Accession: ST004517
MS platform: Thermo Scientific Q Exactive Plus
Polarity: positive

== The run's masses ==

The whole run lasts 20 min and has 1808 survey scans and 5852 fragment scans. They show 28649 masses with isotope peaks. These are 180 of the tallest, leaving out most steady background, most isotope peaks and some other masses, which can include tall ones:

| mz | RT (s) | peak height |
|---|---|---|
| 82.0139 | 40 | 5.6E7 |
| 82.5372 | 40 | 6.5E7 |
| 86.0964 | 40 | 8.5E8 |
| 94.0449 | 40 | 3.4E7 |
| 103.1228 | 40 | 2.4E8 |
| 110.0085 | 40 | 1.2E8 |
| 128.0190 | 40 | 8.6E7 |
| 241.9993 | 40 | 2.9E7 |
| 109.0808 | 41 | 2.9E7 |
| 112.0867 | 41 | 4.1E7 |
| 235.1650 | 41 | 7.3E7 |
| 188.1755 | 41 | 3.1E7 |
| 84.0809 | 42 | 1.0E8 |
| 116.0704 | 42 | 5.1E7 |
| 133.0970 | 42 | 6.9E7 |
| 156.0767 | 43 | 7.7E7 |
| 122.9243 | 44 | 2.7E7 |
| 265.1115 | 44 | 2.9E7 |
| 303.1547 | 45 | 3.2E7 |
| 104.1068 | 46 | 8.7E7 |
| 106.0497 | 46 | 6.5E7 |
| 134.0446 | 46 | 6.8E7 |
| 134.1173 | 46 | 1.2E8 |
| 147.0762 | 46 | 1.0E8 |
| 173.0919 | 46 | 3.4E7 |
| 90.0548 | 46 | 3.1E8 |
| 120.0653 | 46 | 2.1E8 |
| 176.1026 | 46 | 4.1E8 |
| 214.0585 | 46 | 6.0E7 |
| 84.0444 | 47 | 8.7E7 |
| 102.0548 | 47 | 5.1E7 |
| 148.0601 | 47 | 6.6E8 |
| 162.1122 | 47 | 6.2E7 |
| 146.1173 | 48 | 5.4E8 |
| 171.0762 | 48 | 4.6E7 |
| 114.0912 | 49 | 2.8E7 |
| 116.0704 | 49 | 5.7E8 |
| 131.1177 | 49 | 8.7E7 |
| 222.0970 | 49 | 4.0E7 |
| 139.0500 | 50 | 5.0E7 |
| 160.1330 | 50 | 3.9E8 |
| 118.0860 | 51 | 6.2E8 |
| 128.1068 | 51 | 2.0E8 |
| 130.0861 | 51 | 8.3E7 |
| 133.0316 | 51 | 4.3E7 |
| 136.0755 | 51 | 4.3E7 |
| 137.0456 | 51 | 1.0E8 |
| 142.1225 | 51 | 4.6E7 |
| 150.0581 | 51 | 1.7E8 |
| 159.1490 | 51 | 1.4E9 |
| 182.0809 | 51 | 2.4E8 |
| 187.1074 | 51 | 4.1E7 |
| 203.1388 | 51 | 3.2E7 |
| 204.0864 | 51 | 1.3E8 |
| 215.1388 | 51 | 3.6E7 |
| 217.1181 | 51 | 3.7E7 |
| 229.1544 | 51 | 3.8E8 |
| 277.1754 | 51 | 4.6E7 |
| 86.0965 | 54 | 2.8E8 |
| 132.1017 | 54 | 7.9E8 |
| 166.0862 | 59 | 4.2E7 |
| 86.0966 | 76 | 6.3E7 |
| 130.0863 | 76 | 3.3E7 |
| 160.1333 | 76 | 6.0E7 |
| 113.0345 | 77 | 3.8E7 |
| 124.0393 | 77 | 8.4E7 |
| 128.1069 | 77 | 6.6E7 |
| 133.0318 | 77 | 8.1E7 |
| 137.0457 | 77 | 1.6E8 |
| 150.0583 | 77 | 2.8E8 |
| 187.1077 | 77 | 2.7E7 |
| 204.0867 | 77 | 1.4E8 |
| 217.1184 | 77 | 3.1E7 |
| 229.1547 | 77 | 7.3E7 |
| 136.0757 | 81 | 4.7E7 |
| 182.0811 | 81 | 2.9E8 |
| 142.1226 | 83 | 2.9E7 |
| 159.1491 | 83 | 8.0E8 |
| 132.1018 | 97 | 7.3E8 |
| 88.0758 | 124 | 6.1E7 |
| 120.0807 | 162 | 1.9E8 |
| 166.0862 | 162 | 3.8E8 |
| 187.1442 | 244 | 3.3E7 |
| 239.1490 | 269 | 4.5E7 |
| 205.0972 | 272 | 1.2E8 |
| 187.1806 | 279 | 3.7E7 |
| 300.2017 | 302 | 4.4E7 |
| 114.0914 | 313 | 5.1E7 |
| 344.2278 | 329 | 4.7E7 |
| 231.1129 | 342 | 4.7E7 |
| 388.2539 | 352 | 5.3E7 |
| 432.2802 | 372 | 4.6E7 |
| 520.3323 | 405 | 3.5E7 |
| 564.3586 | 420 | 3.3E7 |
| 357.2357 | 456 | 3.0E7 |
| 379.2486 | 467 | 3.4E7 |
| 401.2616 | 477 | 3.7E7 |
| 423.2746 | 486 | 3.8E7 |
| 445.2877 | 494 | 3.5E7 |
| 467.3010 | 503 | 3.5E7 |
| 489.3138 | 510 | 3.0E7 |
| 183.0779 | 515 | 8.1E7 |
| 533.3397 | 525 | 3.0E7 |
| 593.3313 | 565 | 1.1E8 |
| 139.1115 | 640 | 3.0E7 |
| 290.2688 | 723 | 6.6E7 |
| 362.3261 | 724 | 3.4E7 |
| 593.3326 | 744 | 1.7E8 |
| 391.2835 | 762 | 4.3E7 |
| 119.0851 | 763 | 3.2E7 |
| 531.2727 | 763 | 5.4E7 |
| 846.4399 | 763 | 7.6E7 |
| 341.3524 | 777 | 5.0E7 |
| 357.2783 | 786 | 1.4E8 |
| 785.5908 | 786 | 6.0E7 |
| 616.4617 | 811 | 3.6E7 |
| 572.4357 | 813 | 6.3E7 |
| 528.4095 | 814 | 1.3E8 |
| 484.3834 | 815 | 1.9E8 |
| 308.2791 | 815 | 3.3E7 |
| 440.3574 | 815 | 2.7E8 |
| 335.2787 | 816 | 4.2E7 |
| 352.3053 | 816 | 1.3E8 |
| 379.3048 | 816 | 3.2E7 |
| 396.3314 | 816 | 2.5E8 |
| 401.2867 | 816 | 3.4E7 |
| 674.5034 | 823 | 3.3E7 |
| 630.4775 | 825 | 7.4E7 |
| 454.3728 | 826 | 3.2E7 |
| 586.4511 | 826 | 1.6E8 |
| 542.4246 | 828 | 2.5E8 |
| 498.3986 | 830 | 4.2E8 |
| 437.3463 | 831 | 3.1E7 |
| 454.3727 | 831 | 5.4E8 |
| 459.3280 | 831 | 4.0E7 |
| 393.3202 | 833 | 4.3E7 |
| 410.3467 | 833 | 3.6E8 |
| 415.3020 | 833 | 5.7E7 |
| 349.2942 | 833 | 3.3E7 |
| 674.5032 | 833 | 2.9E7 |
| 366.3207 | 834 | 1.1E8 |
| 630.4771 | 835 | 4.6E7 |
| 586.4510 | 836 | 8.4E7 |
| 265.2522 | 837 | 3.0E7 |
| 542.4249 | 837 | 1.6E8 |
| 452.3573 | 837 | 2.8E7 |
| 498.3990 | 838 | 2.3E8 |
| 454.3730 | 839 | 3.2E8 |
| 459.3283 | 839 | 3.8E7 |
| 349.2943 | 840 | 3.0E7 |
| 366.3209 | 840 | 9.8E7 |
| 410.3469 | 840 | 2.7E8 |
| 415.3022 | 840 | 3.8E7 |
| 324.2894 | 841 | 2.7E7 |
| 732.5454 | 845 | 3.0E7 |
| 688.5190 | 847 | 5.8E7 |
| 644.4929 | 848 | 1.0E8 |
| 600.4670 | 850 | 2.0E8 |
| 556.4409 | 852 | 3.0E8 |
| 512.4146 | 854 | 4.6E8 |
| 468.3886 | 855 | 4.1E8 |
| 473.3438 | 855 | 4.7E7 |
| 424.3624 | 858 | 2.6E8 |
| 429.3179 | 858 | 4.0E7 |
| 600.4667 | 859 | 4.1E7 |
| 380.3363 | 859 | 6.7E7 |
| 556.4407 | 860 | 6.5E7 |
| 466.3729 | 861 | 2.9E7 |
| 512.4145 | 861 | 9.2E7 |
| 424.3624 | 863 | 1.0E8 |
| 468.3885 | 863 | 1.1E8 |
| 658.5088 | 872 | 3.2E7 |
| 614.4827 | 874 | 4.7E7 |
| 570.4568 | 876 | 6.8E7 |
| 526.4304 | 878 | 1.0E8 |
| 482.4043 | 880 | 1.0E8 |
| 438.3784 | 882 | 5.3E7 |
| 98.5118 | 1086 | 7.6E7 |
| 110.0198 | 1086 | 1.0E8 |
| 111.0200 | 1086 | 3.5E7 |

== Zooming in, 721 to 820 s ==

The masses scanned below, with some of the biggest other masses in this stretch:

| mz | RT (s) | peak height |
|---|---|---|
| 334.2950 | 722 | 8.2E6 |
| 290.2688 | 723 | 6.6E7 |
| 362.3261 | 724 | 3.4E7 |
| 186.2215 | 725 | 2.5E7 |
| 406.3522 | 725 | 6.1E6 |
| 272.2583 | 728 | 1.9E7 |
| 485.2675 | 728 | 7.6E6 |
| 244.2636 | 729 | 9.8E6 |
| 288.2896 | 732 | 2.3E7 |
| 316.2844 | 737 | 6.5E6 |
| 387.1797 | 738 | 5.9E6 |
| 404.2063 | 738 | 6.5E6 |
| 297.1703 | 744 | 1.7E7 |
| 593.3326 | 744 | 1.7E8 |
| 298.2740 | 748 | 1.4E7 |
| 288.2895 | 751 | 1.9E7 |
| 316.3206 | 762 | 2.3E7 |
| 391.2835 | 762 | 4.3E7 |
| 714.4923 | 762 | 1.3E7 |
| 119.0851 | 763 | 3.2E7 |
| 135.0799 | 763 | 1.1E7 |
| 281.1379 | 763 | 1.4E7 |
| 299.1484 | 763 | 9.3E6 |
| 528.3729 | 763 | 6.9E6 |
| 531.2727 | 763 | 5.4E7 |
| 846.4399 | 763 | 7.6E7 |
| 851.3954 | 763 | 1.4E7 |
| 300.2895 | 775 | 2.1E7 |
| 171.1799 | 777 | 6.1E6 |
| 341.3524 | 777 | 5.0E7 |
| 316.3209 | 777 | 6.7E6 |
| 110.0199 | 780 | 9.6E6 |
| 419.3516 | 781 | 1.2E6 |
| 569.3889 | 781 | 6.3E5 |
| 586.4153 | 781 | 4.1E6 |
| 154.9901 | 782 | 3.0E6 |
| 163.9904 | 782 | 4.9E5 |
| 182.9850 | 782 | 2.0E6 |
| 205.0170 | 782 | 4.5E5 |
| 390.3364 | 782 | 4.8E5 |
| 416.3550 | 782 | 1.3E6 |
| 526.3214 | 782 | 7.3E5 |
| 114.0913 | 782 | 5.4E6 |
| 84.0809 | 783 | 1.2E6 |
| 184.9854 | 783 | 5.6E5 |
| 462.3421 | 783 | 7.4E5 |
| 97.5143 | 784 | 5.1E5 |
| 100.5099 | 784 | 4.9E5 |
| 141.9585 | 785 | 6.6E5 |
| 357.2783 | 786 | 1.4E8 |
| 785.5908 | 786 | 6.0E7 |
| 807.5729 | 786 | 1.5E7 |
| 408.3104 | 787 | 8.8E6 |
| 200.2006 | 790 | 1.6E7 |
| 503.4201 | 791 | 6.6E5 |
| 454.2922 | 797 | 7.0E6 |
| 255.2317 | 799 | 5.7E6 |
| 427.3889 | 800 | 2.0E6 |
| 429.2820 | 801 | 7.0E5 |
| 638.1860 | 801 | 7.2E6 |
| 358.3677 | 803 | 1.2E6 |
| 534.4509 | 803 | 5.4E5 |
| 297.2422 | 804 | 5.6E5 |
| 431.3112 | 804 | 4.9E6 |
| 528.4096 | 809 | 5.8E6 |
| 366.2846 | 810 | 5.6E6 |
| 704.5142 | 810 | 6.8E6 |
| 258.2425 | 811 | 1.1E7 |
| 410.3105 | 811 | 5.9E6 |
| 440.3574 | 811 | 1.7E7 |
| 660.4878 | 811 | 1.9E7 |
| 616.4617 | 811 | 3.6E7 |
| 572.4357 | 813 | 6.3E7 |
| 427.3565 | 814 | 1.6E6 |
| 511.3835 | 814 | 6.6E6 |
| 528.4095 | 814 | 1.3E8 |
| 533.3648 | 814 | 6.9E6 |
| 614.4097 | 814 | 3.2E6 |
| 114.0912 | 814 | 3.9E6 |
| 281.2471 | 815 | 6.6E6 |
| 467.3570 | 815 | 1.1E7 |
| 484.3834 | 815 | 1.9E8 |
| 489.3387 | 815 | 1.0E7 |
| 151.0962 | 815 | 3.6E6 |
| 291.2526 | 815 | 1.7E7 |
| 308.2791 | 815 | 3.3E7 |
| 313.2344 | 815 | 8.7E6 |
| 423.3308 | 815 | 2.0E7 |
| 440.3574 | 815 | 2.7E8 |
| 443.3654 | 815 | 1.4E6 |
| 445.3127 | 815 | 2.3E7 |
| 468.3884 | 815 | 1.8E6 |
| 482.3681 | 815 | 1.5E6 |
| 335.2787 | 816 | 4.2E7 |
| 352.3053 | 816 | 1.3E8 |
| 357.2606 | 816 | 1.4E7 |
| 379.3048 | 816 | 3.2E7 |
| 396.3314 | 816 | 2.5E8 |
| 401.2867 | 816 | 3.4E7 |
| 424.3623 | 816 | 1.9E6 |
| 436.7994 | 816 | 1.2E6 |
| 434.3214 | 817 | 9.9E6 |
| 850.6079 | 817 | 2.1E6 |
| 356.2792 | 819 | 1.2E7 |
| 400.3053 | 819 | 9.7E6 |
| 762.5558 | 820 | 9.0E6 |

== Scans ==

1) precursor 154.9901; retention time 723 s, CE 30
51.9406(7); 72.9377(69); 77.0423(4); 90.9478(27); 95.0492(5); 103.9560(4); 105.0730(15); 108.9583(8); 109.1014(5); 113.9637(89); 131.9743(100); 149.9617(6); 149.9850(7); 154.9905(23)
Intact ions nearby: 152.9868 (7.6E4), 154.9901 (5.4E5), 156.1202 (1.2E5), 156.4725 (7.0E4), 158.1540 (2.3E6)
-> Likely inorganic or metal-containing ion. (p = 0.80)

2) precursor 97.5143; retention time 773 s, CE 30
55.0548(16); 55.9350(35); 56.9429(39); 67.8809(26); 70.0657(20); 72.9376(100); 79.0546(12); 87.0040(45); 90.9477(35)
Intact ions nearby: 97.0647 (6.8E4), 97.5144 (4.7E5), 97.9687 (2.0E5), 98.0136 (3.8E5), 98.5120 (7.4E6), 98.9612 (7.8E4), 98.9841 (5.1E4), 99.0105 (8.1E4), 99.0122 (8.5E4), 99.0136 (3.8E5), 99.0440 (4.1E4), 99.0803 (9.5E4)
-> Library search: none. Formula: undetermined. The spectrum may be mixed.

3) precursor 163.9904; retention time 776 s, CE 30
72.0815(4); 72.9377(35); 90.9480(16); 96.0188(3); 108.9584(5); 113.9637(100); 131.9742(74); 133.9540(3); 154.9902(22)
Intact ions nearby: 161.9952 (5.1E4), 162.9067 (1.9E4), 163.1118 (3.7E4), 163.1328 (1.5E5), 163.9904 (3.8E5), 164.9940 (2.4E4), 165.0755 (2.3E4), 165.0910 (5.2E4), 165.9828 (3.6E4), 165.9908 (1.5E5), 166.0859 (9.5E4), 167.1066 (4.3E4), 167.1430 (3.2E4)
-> Likely inorganic or metal-containing ion. (p = 0.80)

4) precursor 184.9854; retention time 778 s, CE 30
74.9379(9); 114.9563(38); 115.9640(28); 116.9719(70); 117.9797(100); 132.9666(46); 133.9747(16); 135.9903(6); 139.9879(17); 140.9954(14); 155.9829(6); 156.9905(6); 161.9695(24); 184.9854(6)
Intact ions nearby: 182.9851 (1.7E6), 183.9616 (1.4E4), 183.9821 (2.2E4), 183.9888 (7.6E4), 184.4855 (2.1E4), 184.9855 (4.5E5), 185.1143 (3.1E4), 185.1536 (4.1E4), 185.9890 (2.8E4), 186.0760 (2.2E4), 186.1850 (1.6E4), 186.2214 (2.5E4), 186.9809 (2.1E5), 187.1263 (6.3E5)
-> Likely inorganic or metal-containing ion. (p = 0.80)

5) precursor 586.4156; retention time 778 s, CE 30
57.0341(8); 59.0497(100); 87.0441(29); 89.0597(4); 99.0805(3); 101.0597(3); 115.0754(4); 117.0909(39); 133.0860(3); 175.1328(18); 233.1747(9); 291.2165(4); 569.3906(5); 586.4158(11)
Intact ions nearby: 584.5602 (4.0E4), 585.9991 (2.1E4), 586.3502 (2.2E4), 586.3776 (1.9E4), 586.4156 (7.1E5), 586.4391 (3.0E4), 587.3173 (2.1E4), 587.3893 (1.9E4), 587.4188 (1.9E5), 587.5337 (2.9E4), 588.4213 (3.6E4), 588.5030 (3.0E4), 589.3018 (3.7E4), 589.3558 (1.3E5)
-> Ion C28H60NO11+, likely [M+NH4]+ of C28H56O11; structure open. (p = 0.83). Class: Organooxygen compounds.
Assigned peaks:
- 57.0341: C3H5O+
- 59.0497: C3H7O+
- 87.0441: C4H7O2+
- 117.0909: C6H13O2+
- 175.1328: C9H19O3+
- 233.1747: C12H25O4+
- 569.3906: C28H57O11+ (NH3 lost)
- 586.4158: precursor

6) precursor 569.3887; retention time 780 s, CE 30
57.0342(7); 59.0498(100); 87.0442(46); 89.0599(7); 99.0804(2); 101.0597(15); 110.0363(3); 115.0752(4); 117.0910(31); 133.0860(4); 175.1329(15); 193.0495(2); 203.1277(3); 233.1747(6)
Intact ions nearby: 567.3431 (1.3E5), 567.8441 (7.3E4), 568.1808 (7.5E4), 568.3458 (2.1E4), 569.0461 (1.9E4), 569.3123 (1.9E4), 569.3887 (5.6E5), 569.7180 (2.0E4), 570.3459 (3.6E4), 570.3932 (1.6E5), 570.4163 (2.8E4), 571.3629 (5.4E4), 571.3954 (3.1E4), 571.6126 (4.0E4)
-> Appears at about the same time as scan 5, and together they fit one molecule, C28H56O11, as [M+NH4]+ there and [M+H]+ here. The ion is then C28H57O11+.
Assigned peaks:
- 57.0342: C3H5O+
- 59.0498: C3H7O+
- 87.0442: C4H7O2+
- 89.0599: C4H9O2+
- 101.0597: C5H9O2+
- 115.0752: C6H11O2+
- 117.0910: C6H13O2+
- 133.0860: C6H13O3+
- 175.1329: C9H19O3+
- 233.1747: C12H25O4+

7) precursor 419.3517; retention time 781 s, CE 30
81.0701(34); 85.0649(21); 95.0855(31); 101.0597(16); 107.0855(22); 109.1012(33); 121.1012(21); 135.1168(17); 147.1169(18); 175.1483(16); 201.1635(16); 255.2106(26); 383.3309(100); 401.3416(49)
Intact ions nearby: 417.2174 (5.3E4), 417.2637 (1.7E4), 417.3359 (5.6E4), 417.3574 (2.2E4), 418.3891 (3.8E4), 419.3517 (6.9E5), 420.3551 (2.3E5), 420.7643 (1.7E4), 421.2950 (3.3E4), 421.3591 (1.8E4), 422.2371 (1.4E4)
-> The ion is C27H47O3+. (p = 1.00). Class: Steroids and steroid derivatives.
Assigned peaks:
- 81.0701: C6H9+
- 85.0649: C5H9O+
- 95.0855: C7H11+
- 101.0597: C5H9O2+
- 107.0855: C8H11+
- 109.1012: C8H13+
- 121.1012: C9H13+
- 135.1168: C10H15+
- 147.1169: C11H15+
- 175.1483: C13H19+
- 201.1635: C15H21+
- 383.3309: C27H43O+ (2 H2O lost)
- 401.3416: C27H45O2+ (H2O lost)

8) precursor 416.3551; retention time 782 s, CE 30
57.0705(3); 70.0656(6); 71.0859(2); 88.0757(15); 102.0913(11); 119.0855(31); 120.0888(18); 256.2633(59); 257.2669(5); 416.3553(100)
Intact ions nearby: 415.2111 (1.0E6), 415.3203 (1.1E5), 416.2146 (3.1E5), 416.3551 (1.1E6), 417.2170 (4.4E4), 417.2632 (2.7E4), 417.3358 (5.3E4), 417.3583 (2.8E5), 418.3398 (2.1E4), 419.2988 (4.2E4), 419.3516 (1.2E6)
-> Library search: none. Formula: undetermined. Small ions: 119.0855 C9H11+, 102.0913 C5H12NO+, 88.0757 C4H10NO+, 70.0656 C4H8N+, 57.0705 C4H9+.

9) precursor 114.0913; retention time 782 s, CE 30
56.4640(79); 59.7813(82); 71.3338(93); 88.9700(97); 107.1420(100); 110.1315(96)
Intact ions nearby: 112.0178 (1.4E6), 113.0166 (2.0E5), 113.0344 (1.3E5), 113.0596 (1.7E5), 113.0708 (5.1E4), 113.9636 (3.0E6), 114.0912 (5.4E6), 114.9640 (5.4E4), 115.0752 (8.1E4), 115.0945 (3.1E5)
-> Best ion formula, uncertain: C6H12NO+. Some main peaks are unassigned, so the spectrum may be mixed.

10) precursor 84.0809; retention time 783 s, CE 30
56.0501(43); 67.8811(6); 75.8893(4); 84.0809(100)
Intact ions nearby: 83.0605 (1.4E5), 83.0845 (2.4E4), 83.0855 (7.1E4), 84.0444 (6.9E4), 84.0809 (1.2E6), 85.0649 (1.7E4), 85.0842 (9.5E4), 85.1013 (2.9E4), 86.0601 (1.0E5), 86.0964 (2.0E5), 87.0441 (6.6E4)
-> Ion C5H10N+, likely [M+H]+ of C5H9N; structure open. (p = 0.76).
Structure candidates for C5H9N [M+H]+, most likely first:
- Pentanenitrile, CCCCC#N 0.33
- 2-Methylbutyronitrile, CCC(C)C#N 0.07
- other 0.60
Assigned peaks:
- 56.0501: C3H6N+ (C2H4 lost)
- 84.0809: precursor

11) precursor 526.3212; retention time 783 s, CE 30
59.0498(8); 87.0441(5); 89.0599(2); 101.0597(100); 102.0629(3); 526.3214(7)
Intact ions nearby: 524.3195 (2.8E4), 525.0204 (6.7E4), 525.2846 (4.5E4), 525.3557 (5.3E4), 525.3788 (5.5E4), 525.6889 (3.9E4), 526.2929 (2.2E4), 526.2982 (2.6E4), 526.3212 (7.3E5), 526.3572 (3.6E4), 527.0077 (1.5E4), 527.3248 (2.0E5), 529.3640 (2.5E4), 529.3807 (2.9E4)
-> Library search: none. Formula candidates: C24H48NO11+ 0.85. Top candidate: [M+NH4]+ of C24H44O11. If C24H48NO11+: assigned product ions: 101.0597 C5H9O2+, 87.0441 C4H7O2+, 59.0498 C3H7O+.

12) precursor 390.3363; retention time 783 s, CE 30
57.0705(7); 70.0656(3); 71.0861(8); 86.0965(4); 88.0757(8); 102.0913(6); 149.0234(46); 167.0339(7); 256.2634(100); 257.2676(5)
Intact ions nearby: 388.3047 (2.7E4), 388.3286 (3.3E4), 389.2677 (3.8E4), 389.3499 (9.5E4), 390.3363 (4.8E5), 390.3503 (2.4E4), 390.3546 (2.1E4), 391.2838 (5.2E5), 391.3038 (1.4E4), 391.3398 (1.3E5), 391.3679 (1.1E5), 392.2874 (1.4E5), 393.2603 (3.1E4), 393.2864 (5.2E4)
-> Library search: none. Formula: undetermined. Small ions: 102.0913 C5H12NO+, 88.0757 C4H10NO+, 71.0861 C5H11+, 57.0705 C4H9+.

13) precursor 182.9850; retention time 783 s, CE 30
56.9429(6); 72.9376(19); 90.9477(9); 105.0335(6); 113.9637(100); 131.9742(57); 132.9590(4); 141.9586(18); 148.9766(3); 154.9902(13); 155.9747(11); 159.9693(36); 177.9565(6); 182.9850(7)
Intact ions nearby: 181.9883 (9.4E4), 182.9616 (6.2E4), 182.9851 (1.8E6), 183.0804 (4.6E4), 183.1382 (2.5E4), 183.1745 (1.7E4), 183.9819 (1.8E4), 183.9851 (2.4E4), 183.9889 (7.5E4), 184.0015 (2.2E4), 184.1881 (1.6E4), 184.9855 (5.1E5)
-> Likely inorganic or metal-containing ion. (p = 0.80)

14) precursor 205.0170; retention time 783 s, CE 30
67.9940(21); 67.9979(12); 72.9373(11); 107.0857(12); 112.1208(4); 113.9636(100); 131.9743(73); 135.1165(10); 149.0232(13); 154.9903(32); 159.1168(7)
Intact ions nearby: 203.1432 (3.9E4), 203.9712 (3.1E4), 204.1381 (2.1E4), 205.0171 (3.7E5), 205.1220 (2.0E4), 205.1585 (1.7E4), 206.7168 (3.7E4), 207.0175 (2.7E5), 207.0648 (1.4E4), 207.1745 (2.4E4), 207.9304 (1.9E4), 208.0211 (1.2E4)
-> Likely inorganic or metal-containing ion. (p = 0.80)

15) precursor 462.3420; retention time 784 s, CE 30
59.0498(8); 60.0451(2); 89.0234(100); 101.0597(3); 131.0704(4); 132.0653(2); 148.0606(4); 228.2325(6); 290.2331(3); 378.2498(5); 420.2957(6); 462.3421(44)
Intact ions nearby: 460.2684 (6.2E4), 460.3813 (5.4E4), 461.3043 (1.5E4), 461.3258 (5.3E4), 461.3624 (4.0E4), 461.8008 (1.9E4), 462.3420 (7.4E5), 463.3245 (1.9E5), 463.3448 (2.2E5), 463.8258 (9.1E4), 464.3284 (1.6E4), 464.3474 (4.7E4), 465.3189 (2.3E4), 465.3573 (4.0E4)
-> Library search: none. Formula candidates: C24H48NO7+ 0.87. If C24H48NO7+: fragment formulas: 420.2957 C21H42NO7+, 378.2498 C18H36NO7+, 228.2325 C14H30NO+, 89.0234 C3H5O3+, 59.0498 C3H7O+.

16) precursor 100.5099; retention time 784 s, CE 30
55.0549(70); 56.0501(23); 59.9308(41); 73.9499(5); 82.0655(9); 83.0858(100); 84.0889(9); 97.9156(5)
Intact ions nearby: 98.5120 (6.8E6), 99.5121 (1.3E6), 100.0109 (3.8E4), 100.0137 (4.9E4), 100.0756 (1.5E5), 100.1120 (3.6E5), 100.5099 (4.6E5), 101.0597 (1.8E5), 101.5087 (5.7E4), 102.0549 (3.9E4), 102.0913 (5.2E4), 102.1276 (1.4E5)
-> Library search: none. Formula: undetermined. The spectrum may be mixed.

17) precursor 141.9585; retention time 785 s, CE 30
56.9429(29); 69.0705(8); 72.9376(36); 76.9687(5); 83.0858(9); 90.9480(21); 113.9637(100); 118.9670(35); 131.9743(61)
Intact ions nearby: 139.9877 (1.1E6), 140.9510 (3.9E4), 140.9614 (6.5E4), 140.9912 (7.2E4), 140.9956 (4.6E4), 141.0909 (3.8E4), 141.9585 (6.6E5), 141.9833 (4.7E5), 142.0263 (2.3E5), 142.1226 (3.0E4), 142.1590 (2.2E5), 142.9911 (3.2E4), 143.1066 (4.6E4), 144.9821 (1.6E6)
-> Likely inorganic or metal-containing ion. (p = 0.80) The spectrum may be mixed.

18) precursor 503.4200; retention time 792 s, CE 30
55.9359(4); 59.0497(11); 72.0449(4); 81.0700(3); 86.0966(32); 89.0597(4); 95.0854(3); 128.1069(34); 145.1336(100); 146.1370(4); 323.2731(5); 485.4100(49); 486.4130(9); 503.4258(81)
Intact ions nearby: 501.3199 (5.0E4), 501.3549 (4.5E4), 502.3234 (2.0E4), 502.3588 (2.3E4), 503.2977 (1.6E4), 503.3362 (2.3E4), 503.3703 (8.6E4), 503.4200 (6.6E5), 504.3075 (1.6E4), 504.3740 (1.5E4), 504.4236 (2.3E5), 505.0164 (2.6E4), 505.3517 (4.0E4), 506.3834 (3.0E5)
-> C31H54N2O3, [M+H]+: CC(=O)NCCCCCNC1CCC2(C)C(CCC3C2CCC2(C)C(C(C)CCC(=O)O)CCC32)C1 or an isomer (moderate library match).
Assigned peaks:
- 81.0700: C6H9+
- 86.0966: C5H12N+
- 95.0854: C7H11+
- 128.1069: C7H14NO+
- 145.1336: C7H17N2O+
- 503.4258: precursor

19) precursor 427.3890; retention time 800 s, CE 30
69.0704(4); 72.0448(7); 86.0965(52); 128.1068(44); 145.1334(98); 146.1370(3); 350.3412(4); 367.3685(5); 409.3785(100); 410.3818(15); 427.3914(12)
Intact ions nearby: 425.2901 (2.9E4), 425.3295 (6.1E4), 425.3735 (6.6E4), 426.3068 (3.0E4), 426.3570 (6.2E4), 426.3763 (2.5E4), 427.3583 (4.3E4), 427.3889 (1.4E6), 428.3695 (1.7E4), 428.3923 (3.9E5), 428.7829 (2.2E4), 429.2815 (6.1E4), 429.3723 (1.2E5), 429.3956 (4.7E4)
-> Ion C25H51N2O3+, likely [M+H]+ of C25H50N2O3; structure open. (p = 0.99).
Structure candidates for C25H50N2O3 [M+H]+, most likely first:
- CCCCCCC(O)CCCCCCCCCCC(=O)NCCCCCNC(C)=O (in silico) 0.13
- other 0.87
Assigned peaks:
- 72.0448: C3H6NO+
- 86.0965: C5H12N+
- 128.1068: C7H14NO+
- 145.1334: C7H17N2O+
- 350.3412: C23H44NO+ (C2H7NO2 lost)
- 367.3685: C23H47N2O+ (C2H4O2 lost)
- 409.3785: C25H49N2O2+ (H2O lost)
- 427.3914: precursor

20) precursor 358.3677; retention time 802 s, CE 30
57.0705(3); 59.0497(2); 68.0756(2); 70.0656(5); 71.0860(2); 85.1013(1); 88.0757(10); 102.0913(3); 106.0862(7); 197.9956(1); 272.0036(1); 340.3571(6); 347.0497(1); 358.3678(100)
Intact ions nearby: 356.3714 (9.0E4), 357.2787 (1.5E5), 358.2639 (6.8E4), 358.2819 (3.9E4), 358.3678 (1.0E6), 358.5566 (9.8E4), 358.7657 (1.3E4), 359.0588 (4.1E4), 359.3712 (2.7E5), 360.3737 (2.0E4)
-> The ion is C22H48NO2+. (p = 1.00).
Assigned peaks:
- 57.0705: C4H9+
- 59.0497: C3H7O+
- 71.0860: C5H11+
- 85.1013: C6H13+
- 340.3571: C22H46NO+ (H2O lost)
- 358.3678: precursor

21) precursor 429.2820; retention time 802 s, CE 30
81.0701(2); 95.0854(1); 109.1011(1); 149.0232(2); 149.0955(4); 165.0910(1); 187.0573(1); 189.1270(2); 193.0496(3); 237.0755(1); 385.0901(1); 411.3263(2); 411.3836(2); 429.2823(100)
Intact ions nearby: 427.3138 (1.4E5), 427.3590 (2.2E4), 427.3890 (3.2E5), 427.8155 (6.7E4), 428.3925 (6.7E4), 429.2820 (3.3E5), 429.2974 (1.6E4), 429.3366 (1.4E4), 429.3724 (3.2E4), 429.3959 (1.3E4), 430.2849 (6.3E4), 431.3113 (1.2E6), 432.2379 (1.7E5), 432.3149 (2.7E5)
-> Ion C21H42NaO7+, likely [M+Na]+ of C21H42O7; structure open. Another ion of the same compound would help confirm this. (p = 0.90).
Assigned peaks:
- 81.0701: C6H9+
- 95.0854: C7H11+
- 109.1011: C8H13+
- 149.0955: C10H13O+
- 165.0910: C10H13O2+
- 187.0573: C6H12NaO5+
- 189.1270: C13H17O+
- 429.2823: precursor

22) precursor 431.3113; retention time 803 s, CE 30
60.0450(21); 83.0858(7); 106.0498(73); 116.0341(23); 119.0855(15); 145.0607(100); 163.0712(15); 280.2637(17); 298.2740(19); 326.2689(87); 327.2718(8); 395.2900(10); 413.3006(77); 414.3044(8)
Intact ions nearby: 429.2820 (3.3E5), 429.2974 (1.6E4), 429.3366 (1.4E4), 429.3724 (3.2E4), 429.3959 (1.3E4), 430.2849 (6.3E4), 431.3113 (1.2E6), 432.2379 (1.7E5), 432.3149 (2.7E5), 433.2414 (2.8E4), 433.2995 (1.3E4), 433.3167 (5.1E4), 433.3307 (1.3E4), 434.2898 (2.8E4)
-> Ion C22H43N2O6+, likely [M+H]+ of C22H42N2O6; structure open. (p = 0.98). Class: Carboxylic acids and derivatives.
Assigned peaks:
- 60.0450: C2H6NO+
- 83.0858: C6H11+
- 106.0498: C3H8NO3+
- 116.0341: C4H6NO3+
- 119.0855: C9H11+
- 145.0607: C5H9N2O3+
- 163.0712: C5H11N2O4+
- 280.2637: C18H34NO+
- 298.2740: C18H36NO2+
- 326.2689: C19H36NO3+
- 395.2900: C22H39N2O4+ (2 H2O lost)
- 413.3006: C22H41N2O5+ (H2O lost)

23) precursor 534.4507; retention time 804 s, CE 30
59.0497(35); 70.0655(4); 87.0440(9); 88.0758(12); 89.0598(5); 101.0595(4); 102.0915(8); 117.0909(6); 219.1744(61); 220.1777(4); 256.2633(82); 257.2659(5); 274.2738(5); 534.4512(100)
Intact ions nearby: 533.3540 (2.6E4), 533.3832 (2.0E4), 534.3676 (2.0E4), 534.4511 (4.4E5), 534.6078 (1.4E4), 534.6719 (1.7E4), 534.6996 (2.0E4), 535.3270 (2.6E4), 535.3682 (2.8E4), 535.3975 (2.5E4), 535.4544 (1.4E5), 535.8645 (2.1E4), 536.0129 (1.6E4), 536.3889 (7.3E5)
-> The ion is best explained as C33H60NO4+.
Assigned peaks:
- 59.0497: C3H7O+
- 87.0440: C4H7O2+
- 101.0595: C5H9O2+
- 117.0909: C6H13O2+
- 219.1744: C15H23O+
- 256.2633: C16H34NO+
- 274.2738: C16H36NO2+
- 534.4512: precursor

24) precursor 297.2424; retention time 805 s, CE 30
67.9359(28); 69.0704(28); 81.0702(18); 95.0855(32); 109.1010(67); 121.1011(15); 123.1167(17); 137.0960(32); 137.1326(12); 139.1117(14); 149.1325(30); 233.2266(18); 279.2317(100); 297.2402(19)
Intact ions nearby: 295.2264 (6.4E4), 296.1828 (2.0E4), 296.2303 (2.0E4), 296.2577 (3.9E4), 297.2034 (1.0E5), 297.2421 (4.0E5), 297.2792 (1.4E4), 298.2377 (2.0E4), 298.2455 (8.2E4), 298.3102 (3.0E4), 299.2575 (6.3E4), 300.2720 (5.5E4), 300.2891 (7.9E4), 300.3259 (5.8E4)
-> The ion is C18H33O3+. (p = 1.00).
Assigned peaks:
- 69.0704: C5H9+
- 81.0702: C6H9+
- 95.0855: C7H11+
- 109.1010: C8H13+
- 121.1011: C9H13+
- 123.1167: C9H15+
- 137.0960: C9H13O+
- 137.1326: C10H17+
- 139.1117: C9H15O+
- 149.1325: C11H17+
- 233.2266: C17H29+ (CH2O2 + H2O lost)
- 279.2317: C18H31O2+ (H2O lost)
- 297.2402: precursor

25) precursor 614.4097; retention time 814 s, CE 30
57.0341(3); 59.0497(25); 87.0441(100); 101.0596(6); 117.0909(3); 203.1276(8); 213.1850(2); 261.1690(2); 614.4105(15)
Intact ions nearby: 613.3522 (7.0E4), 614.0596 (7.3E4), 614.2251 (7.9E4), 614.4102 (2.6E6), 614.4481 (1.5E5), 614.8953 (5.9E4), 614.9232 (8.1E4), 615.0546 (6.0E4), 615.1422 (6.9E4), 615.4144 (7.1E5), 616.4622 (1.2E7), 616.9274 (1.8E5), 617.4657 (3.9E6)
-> Best ion formula, uncertain: C29H60NO12+. (p = 0.52).
Assigned peaks:
- 59.0497: C3H7O+
- 87.0441: C4H7O2+
- 101.0596: C5H9O2+
- 203.1276: C10H19O4+
- 614.4105: precursor

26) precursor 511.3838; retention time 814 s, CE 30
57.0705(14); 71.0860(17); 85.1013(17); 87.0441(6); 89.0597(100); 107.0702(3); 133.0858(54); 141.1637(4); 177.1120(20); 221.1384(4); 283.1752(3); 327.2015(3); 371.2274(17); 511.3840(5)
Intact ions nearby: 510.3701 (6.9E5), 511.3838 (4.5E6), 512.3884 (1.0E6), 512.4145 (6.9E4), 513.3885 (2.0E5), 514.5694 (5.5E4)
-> [M+H]+ of C26H54O9; a weak lead is CCCCCCCCCCOCCOCCOCCOCCOCCOCCOCCOCCO or something close to it. (p = 0.62). Class: Organooxygen compounds.
Assigned peaks:
- 57.0705: C4H9+
- 71.0860: C5H11+
- 85.1013: C6H13+
- 87.0441: C4H7O2+
- 89.0597: C4H9O2+
- 133.0858: C6H13O3+
- 141.1637: C10H21+
- 177.1120: C8H17O4+
- 371.2274: C16H35O9+
- 511.3840: precursor

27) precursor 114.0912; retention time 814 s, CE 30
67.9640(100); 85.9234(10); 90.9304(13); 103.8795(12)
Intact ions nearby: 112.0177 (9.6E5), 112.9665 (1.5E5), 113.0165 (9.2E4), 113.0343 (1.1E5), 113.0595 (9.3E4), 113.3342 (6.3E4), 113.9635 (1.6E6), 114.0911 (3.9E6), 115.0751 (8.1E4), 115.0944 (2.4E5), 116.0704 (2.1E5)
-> Best ion formula, uncertain: C6H12NO+. Some main peaks are unassigned, so the spectrum may be mixed.

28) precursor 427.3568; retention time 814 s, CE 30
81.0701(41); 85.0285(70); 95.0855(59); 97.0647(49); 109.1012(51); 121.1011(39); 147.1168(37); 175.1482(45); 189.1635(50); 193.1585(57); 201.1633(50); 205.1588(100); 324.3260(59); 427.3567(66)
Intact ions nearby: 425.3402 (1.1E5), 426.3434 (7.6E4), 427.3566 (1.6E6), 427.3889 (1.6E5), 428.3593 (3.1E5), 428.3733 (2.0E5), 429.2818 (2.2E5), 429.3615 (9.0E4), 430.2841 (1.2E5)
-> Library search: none. Formula: undetermined. Small ions: 147.1168 C11H15+, 121.1011 C9H13+, 109.1012 C8H13+, 97.0647 C6H9O+, 95.0855 C7H11+, 85.0285 C4H5O2+, 81.0701 C6H9+.

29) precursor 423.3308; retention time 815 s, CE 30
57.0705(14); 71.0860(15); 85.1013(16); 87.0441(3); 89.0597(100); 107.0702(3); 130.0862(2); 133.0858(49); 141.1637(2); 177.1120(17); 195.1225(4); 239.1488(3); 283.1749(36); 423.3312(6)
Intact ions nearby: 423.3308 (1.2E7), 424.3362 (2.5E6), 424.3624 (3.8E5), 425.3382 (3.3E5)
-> [M+H]+ of C22H46O7; a weak lead is CCCCCCCCCCOCCOCCOCCOCCOCCOCCO or something close to it. (p = 0.63). Class: Organooxygen compounds.
Assigned peaks:
- 57.0705: C4H9+
- 71.0860: C5H11+
- 85.1013: C6H13+
- 89.0597: C4H9O2+
- 133.0858: C6H13O3+
- 177.1120: C8H17O4+
- 283.1749: C12H27O7+
- 423.3312: precursor

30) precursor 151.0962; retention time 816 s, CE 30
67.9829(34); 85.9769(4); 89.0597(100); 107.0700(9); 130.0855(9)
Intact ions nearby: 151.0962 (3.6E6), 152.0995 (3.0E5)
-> Ion C6H15O4+, likely [M+H]+ of C6H14O4; structure open. (p = 0.77).
Structure candidates for C6H14O4 [M+H]+, most likely first:
- Triethylene glycol, OCCOCCOCCO 0.41
- other 0.59
Assigned peaks:
- 89.0597: C4H9O2+ (C2H6O2 lost)
- 107.0700: C4H11O3+ (C2H4O lost)

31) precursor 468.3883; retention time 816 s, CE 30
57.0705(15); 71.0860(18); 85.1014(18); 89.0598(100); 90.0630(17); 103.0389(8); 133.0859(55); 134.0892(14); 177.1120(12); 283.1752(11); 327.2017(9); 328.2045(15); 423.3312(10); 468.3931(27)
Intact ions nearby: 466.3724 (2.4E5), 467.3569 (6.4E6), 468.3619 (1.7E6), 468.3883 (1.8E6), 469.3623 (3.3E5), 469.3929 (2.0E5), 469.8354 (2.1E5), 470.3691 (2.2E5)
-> [M+NH4]+ of C24H50O7; a weak lead is Hexaethylene glycol monododecyl ether, CCCCCCCCCCCCOCCOCCOCCOCCOCCOCCO or something close to it. (p = 0.53). Class: Organooxygen compounds.
Assigned peaks:
- 57.0705: C4H9+
- 71.0860: C5H11+
- 85.1014: C6H13+
- 103.0389: C4H7O3+
- 283.1752: C12H27O7+
- 423.3312: C22H47O7+ (C2H7N lost)
- 468.3931: precursor

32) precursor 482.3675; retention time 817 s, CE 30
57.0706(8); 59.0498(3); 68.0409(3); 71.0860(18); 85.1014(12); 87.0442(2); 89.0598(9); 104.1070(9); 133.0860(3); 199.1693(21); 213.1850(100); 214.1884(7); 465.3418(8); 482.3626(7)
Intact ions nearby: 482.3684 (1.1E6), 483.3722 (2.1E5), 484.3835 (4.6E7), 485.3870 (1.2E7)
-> Ion C24H52NO8+, likely [M+NH4]+ of C24H48O8; structure open. (p = 0.86).
Assigned peaks:
- 57.0706: C4H9+
- 71.0860: C5H11+
- 85.1014: C6H13+
- 89.0598: C4H9O2+
- 199.1693: C12H23O2+
- 213.1850: C13H25O2+
- 465.3418: C24H49O8+ (NH3 lost)

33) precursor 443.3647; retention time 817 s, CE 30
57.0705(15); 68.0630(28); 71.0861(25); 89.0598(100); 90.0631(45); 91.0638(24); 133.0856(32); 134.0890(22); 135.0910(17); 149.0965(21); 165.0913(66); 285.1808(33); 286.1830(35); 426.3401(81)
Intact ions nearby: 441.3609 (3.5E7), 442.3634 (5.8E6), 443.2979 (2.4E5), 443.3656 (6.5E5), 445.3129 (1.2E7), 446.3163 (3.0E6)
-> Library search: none. Formula: undetermined. Small ions: 165.0913 C10H13O2+, 149.0965 C10H13O+, 133.0856 C6H13O3+, 89.0598 C4H9O2+, 71.0861 C5H11+, 57.0705 C4H9+. Possible markers: 133.0856 (polyethylene glycol unit), 89.0598 (polyethylene glycol unit).

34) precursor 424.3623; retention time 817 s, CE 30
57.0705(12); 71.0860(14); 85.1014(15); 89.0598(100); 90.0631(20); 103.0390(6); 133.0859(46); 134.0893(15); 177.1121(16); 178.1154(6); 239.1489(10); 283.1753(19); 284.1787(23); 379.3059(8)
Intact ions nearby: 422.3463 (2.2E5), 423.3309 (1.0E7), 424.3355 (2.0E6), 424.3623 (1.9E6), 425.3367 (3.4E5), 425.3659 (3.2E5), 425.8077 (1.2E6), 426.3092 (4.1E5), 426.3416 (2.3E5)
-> [M+NH4]+ of C22H46O6; a weak lead is Laureth-5, CCCCCCCCCCCCOCCOCCOCCOCCOCCO or something close to it. (p = 0.65) Class: Organooxygen compounds. The spectrum may be mixed.
Assigned peaks:
- 57.0705: C4H9+
- 71.0860: C5H11+
- 85.1014: C6H13+
- 103.0390: C4H7O3+
- 239.1489: C10H23O6+
- 379.3059: C20H43O6+ (C2H7N lost)

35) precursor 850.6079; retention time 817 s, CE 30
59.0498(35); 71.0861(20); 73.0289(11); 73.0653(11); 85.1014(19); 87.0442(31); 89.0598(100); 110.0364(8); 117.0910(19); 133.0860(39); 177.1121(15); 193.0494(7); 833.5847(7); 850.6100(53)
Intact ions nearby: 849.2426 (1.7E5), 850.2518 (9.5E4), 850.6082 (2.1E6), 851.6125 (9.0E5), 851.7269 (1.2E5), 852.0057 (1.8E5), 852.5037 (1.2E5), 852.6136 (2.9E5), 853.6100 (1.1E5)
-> Best ion formula, uncertain: C41H88NO16+. (p = 0.59).
Assigned peaks:
- 59.0498: C3H7O+
- 71.0861: C5H11+
- 73.0289: C3H5O2+
- 73.0653: C4H9O+
- 85.1014: C6H13+
- 87.0442: C4H7O2+
- 89.0598: C4H9O2+
- 117.0910: C6H13O2+
- 133.0860: C6H13O3+
- 177.1121: C8H17O4+
- 193.0494: C10H9O4+
- 833.5847: C41H85O16+ (NH3 lost)
- 850.6100: precursor

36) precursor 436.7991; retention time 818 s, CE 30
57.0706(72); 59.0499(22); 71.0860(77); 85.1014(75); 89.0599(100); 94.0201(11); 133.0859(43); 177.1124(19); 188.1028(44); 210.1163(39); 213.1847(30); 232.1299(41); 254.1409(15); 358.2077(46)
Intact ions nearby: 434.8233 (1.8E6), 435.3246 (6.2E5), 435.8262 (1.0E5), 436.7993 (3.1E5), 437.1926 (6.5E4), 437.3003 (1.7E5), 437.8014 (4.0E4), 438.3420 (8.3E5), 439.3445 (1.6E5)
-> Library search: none. Formula: undetermined. Small ions: 133.0859 C6H13O3+, 89.0599 C4H9O2+, 85.1014 C6H13+, 71.0860 C5H11+, 57.0706 C4H9+. Possible markers: 133.0859 (polyethylene glycol unit), 89.0599 (polyethylene glycol unit).

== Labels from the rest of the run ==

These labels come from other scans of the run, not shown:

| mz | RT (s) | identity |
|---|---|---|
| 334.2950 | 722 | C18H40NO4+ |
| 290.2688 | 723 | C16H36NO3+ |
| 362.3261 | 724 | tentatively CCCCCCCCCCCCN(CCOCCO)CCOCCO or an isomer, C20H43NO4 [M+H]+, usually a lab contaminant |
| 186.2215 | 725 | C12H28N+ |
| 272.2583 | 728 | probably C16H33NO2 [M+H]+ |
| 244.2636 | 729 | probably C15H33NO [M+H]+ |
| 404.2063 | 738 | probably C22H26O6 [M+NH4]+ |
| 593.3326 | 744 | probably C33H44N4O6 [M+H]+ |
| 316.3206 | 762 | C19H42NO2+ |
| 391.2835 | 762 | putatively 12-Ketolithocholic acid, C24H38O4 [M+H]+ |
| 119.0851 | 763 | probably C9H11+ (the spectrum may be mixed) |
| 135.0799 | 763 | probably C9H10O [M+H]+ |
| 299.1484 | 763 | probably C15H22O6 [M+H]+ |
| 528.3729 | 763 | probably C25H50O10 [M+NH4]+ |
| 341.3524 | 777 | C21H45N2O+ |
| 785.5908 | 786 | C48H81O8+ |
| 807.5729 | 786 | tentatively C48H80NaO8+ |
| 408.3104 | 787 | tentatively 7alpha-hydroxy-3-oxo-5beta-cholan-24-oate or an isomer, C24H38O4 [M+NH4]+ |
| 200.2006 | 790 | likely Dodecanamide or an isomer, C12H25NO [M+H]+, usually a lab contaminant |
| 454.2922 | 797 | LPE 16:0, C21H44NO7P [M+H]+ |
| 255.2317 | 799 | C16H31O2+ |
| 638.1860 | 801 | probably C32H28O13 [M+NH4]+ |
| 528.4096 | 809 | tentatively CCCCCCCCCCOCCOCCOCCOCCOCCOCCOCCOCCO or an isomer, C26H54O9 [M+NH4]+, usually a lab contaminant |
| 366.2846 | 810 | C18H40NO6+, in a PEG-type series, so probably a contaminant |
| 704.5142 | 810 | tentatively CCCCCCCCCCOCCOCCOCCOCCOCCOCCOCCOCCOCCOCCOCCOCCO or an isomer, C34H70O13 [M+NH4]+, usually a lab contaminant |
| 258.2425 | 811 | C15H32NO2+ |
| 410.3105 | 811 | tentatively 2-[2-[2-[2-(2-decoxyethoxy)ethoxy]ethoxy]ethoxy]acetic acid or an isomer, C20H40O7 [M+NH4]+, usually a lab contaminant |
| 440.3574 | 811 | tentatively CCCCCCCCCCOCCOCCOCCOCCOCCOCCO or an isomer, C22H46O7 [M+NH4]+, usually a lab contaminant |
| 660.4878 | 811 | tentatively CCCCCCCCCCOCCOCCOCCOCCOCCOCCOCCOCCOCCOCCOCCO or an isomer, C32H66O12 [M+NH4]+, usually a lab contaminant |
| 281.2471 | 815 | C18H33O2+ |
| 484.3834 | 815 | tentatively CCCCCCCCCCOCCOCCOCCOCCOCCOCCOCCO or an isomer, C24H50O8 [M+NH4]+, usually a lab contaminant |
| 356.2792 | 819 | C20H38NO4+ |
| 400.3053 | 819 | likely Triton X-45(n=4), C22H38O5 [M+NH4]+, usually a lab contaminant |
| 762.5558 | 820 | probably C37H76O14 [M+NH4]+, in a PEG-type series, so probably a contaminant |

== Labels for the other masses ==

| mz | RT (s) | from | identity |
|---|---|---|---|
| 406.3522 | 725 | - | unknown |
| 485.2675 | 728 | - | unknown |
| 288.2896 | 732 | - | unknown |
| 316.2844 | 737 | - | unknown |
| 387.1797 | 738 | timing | probably [M+H]+ of the molecule that gives 404.2063 (C22H26O6) |
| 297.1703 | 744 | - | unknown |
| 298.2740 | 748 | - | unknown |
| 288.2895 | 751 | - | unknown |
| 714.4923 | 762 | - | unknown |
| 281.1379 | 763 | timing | probably [M+H-H2O]+ of the molecule that gives 299.1484 (C15H22O6) |
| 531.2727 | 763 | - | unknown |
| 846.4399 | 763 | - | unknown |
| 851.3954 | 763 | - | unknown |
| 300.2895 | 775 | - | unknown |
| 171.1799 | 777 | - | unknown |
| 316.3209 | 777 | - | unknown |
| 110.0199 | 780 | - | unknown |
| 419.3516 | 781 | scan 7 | C27H47O3+ |
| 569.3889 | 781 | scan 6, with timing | probably [M+H]+ of the molecule that gives 586.4153 (C28H56O11), in a PEG-type series, so probably a contaminant |
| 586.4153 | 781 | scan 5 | probably C28H56O11 [M+NH4]+, in a PEG-type series, so probably a contaminant |
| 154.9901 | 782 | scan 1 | probably an inorganic or metal-containing ion |
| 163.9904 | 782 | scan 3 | probably an inorganic or metal-containing ion |
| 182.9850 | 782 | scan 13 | probably an inorganic or metal-containing ion |
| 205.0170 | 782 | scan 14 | probably an inorganic or metal-containing ion |
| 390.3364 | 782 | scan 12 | unknown |
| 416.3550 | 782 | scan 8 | unknown |
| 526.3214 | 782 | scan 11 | unknown |
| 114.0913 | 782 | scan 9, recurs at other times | tentatively C6H12NO+ (the spectrum may be mixed) (perhaps background, or a peak's tail) |
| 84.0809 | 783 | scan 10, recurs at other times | probably C5H9N [M+H]+ (perhaps background, or a peak's tail) |
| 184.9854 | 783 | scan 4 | probably an inorganic or metal-containing ion |
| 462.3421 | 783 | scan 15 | unknown |
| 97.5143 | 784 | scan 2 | unknown |
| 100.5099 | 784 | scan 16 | unknown |
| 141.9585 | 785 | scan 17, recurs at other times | probably an inorganic or metal-containing ion (perhaps background, or a peak's tail) |
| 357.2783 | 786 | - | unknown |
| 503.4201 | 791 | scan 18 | tentatively CC(=O)NCCCCCNC1CCC2(C)C(CCC3C2CCC2(C)C(C(C)CCC(=O)O)CCC32)C1 or an isomer, C31H54N2O3 [M+H]+ |
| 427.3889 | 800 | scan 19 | probably C25H50N2O3 [M+H]+ |
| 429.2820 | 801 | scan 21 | probably C21H42O7 [M+Na]+ |
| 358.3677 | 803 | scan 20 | C22H48NO2+ |
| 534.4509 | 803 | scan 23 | C33H60NO4+ |
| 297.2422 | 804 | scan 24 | C18H33O3+ |
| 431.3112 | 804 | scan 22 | probably C22H42N2O6 [M+H]+ |
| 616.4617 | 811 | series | likely an ethoxylated polymer, in a series 44.026 Da apart in neutral mass |
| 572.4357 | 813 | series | likely an ethoxylated polymer, in a series 44.026 Da apart in neutral mass |
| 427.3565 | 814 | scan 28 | unknown |
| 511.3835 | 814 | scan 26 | tentatively CCCCCCCCCCOCCOCCOCCOCCOCCOCCOCCOCCO or an isomer, C26H54O9 [M+H]+, usually a lab contaminant |
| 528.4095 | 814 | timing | probably [M+NH4]+ of the molecule that gives 511.3835 (tentatively CCCCCCCCCCOCCOCCOCCOCCOCCOCCOCCOCCO or an isomer), usually a lab contaminant |
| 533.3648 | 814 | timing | probably [M+Na]+ of the molecule that gives 511.3835 (tentatively CCCCCCCCCCOCCOCCOCCOCCOCCOCCOCCOCCO or an isomer), usually a lab contaminant |
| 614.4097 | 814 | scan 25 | tentatively C29H60NO12+ |
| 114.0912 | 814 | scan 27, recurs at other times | tentatively C6H12NO+ (the spectrum may be mixed) (perhaps background, or a peak's tail) |
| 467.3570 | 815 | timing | probably [M+H]+ of the molecule that gives 484.3834 (tentatively CCCCCCCCCCOCCOCCOCCOCCOCCOCCOCCO or an isomer), usually a lab contaminant |
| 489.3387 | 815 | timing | probably [M+Na]+ of the molecule that gives 484.3834 (tentatively CCCCCCCCCCOCCOCCOCCOCCOCCOCCOCCO or an isomer), usually a lab contaminant |
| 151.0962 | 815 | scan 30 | probably C6H14O4 [M+H]+ |
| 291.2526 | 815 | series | likely an ethoxylated polymer, in a series 44.026 Da apart in neutral mass |
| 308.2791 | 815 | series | likely an ethoxylated polymer, in a series 44.026 Da apart in neutral mass |
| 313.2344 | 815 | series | likely an ethoxylated polymer, in a series 44.026 Da apart in neutral mass |
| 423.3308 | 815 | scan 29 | tentatively CCCCCCCCCCOCCOCCOCCOCCOCCOCCO or an isomer, C22H46O7 [M+H]+, usually a lab contaminant |
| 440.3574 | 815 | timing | probably [M+NH4]+ of the molecule that gives 423.3308 (tentatively CCCCCCCCCCOCCOCCOCCOCCOCCOCCO or an isomer), usually a lab contaminant |
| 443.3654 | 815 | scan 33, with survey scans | probably an isotope peak of 440.3574 |
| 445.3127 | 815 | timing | probably [M+Na]+ of the molecule that gives 423.3308 (tentatively CCCCCCCCCCOCCOCCOCCOCCOCCOCCO or an isomer), usually a lab contaminant |
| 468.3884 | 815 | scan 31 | tentatively Hexaethylene glycol monododecyl ether or an isomer, C24H50O7 [M+NH4]+, usually a lab contaminant |
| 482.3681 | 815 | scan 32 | probably C24H48O8 [M+NH4]+ |
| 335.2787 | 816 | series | likely an ethoxylated polymer, in a series 44.026 Da apart in neutral mass |
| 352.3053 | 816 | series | likely an ethoxylated polymer, in a series 44.026 Da apart in neutral mass |
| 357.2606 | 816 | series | likely an ethoxylated polymer, in a series 44.026 Da apart in neutral mass |
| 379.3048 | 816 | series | likely an ethoxylated polymer, in a series 44.026 Da apart in neutral mass |
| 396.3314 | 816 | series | likely an ethoxylated polymer, in a series 44.026 Da apart in neutral mass |
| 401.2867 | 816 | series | likely an ethoxylated polymer, in a series 44.026 Da apart in neutral mass |
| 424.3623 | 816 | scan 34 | tentatively Laureth-5 or an isomer, C22H46O6 [M+NH4]+ (the spectrum may be mixed), usually a lab contaminant |
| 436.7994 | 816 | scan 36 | unknown |
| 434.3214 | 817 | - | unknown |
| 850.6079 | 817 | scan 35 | tentatively C41H88NO16+, in a PEG-type series, so probably a contaminant |

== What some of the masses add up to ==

- At 738 s, 2 masses probably come from one molecule, C22H26O6: 404.2063 [M+NH4]+ and 387.1797 [M+H]+.
- At 763 s, 2 masses probably come from one molecule, C15H22O6: 299.1484 [M+H]+ and 281.1379 [M+H-H2O]+.
- At 781 s, 2 masses probably come from one molecule, C28H56O11, in a PEG-type series, so probably a contaminant: 586.4153 [M+NH4]+ and 569.3889 [M+H]+.
- At 814 s, 3 masses probably come from one molecule, tentatively CCCCCCCCCCOCCOCCOCCOCCOCCOCCOCCOCCO or an isomer (C26H54O9), usually a lab contaminant: 511.3835 [M+H]+, 533.3648 [M+Na]+ and 528.4095 [M+NH4]+.
- At 815 s, 3 masses probably come from one molecule, tentatively CCCCCCCCCCOCCOCCOCCOCCOCCOCCOCCO or an isomer (C24H50O8), usually a lab contaminant: 484.3834 [M+NH4]+, 467.3570 [M+H]+ and 489.3387 [M+Na]+.
- At 815 s, 3 masses probably come from one molecule, tentatively CCCCCCCCCCOCCOCCOCCOCCOCCOCCO or an isomer (C22H46O7), usually a lab contaminant: 423.3308 [M+H]+, 445.3127 [M+Na]+ and 440.3574 [M+NH4]+.